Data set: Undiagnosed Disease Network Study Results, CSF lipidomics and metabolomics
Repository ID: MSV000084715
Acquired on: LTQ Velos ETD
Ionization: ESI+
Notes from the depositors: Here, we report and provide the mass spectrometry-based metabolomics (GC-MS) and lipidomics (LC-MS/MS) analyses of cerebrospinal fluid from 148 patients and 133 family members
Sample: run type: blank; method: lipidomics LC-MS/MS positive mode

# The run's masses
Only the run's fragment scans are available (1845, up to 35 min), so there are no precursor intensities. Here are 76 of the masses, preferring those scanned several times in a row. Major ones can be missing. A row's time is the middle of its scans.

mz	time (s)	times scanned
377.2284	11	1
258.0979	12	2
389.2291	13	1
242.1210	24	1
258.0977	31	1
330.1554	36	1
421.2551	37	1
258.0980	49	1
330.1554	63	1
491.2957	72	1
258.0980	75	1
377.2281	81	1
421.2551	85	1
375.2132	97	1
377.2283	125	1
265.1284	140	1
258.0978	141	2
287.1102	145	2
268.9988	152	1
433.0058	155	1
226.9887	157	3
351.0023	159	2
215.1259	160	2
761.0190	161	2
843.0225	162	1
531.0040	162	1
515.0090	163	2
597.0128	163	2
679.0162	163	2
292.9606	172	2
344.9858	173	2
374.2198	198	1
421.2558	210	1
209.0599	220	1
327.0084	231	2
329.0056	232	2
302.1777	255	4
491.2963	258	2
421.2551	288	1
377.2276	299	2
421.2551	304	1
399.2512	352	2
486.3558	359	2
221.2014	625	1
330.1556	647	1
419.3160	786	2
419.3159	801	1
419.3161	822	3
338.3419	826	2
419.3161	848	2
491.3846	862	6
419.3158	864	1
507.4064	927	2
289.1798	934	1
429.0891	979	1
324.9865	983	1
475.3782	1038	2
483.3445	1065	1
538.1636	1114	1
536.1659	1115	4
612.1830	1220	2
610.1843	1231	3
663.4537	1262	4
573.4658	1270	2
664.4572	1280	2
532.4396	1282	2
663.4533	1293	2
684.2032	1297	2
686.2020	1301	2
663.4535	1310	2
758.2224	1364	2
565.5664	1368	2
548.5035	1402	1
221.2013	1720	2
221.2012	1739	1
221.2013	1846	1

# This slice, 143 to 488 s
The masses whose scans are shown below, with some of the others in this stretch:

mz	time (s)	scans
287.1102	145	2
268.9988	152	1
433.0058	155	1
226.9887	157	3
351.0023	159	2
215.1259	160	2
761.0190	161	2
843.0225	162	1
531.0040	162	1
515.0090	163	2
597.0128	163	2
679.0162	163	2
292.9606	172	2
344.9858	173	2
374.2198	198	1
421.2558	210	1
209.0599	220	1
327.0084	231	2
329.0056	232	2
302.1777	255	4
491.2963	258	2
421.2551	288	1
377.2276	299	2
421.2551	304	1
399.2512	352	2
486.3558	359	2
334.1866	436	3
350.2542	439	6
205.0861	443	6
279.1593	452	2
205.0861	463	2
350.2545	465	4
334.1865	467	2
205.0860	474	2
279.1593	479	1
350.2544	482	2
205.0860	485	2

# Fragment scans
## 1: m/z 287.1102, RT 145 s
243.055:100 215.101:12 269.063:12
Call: The ion is C11H20NaO7+. A better scan would help confirm this. Some main peaks are unassigned, so the spectrum may be mixed.

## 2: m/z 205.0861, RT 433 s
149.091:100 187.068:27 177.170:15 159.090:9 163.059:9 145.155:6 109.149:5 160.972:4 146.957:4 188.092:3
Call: Tentative composition C12H13O3+. A better scan would help confirm this. Some main peaks are unassigned, so the spectrum may be mixed.

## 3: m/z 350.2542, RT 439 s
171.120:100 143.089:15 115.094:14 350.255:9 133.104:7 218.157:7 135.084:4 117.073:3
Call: Formula candidates: C21H36NOS+ 0.18.

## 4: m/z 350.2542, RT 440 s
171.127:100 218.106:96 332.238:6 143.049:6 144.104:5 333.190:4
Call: Unassigned.

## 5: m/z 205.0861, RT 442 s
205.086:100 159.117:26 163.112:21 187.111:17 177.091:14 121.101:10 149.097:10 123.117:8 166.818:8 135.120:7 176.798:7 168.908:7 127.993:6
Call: Losses from the precursor: CO to 177.091. The ion is C12H13O3+. A better scan would help confirm this.

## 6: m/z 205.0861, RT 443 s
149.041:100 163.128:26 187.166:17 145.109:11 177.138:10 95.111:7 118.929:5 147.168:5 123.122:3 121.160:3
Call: The ion is C12H13O3+. A better scan would help confirm this. Some main peaks are unassigned, so the spectrum may be mixed.

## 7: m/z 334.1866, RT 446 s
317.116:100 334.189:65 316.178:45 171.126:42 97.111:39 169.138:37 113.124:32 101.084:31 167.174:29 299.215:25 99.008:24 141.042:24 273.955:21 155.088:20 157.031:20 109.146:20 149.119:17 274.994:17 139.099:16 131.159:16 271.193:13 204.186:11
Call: Losses from the precursor: H2O to 316.178. Low-mass fragments fit 99.008 C4H3O3+.

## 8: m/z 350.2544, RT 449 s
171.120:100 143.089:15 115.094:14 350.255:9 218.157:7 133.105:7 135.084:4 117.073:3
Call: Formula candidates: C21H36NOS+ 0.16.

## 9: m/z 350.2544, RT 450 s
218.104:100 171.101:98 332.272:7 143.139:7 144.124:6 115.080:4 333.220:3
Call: Formula candidates: C17H36NO6+ 0.10.

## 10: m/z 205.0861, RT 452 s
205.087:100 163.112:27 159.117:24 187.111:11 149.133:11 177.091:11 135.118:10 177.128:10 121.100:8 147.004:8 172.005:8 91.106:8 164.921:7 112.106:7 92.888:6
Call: Losses from the precursor: CO to 177.091. Tentative composition C12H13O3+. A better scan would help confirm this.

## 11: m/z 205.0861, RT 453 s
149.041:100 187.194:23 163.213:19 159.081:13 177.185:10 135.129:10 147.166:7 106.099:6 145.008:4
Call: Losses from the precursor: CH2O2 to 159.081. The ion is C12H13O3+. A better scan would help confirm this. Some main peaks are unassigned, so the spectrum may be mixed.

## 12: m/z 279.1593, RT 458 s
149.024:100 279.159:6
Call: Ion C16H23O4+, likely [M+H]+ of C16H22O4; structure open. Class: Benzene and substituted derivatives.
Chance of each structure for C16H22O4 [M+H]+:
Diisobutyl phthalate, CC(C)COC(=O)c1ccccc1C(=O)OCC(C)C: 23%
Dibutyl phthalate, CCCCOC(=O)c1ccccc1C(=O)OCCCC: 6%
Octyl hydrogen phthalate, CCCCCCCCOC(=O)c1ccccc1C(=O)O: 5%
something else: 66%

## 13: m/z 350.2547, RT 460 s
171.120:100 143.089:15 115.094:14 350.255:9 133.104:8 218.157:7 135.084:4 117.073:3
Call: Formula candidates: C21H36NOS+ 0.16.

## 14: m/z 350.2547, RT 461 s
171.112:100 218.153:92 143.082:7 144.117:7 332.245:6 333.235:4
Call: Unknown.

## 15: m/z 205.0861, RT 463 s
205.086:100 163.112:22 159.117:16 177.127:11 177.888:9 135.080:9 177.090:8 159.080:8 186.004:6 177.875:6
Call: Losses from the precursor: CO to 177.090, CH2O2 to 159.080. Tentative composition C12H13O3+. A better scan would help confirm this.

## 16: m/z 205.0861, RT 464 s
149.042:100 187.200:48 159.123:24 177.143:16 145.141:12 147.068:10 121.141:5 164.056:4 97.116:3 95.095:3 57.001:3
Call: Tentative composition C12H13O3+. A better scan would help confirm this. Some main peaks are unassigned, so the spectrum may be mixed.

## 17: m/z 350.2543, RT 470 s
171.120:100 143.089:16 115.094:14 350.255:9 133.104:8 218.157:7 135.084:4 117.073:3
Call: Formula candidates: C21H36NOS+ 0.16.

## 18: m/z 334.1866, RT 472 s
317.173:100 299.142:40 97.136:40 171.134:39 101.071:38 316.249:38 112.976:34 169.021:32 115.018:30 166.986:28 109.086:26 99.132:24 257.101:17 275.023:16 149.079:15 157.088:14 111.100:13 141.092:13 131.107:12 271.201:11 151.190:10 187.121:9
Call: Losses from the precursor: C8H13NO5 to 131.107. Low-mass fragments fit 101.071 C4H9N2O+.

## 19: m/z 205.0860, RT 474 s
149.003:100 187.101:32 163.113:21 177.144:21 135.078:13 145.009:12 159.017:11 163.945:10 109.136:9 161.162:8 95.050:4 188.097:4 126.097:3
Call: Tentative composition C12H13O3+. A better scan would help confirm this. Some main peaks are unassigned, so the spectrum may be mixed.

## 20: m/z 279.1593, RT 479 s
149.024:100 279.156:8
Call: Ion C16H23O4+, likely [M+H]+ of C16H22O4; structure open. Class: Benzene and substituted derivatives.
Chance of each structure for C16H22O4 [M+H]+:
Diisobutyl phthalate, CC(C)COC(=O)c1ccccc1C(=O)OCC(C)C: 21%
Dibutyl phthalate, CCCCOC(=O)c1ccccc1C(=O)OCCCC: 7%
Octyl hydrogen phthalate, CCCCCCCCOC(=O)c1ccccc1C(=O)O: 5%
something else: 67%

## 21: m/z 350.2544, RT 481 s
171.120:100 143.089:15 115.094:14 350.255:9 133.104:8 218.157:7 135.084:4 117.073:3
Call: Formula candidates: C21H36NOS+ 0.19.

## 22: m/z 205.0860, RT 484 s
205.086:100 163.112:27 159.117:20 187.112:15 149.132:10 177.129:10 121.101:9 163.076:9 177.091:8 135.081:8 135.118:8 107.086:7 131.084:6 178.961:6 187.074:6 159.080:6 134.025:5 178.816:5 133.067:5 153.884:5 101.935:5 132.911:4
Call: Losses from the precursor: H2O to 187.074, CO to 177.091, C2H2O to 163.076, C2H2O3 to 131.084. Tentative composition C12H13O3+. A better scan would help confirm this.

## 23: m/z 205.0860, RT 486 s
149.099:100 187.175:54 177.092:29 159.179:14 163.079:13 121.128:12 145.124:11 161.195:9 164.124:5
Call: Losses from the precursor: CO to 177.092. Tentative composition C12H13O3+. Some main peaks are unassigned, so the spectrum may be mixed.

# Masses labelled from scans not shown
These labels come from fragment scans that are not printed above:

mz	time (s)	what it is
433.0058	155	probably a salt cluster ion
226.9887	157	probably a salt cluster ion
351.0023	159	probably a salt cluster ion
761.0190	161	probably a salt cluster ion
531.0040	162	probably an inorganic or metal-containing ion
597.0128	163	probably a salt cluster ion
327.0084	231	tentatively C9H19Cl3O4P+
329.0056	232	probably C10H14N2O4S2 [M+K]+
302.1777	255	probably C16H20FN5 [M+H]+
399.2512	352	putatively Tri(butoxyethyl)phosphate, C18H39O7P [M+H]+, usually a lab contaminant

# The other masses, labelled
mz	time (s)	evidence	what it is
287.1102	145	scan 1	probably C11H20NaO7+ (the spectrum may be mixed)
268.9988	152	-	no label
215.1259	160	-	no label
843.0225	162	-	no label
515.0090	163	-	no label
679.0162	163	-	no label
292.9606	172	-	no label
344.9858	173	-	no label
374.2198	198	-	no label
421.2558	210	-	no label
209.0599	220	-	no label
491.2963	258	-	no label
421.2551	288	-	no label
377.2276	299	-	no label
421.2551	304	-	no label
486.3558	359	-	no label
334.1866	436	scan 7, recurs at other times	no label (perhaps background, or a peak's tail)
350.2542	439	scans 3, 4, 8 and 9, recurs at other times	no label (perhaps background, or a peak's tail)
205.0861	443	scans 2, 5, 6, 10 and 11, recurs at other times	tentatively C12H13O3+ (the spectrum may be mixed) (perhaps background, or a peak's tail)
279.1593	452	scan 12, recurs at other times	probably C16H22O4 [M+H]+ (perhaps background, or a peak's tail)
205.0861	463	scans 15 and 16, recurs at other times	tentatively C12H13O3+ (perhaps background, or a peak's tail)
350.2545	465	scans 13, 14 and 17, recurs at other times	no label (perhaps background, or a peak's tail)
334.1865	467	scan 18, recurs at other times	no label (perhaps background, or a peak's tail)
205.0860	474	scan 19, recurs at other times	tentatively C12H13O3+ (the spectrum may be mixed) (perhaps background, or a peak's tail)
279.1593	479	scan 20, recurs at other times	probably C16H22O4 [M+H]+ (perhaps background, or a peak's tail)
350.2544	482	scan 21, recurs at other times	no label (perhaps background, or a peak's tail)
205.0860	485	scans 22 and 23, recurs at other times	tentatively C12H13O3+ (perhaps background, or a peak's tail)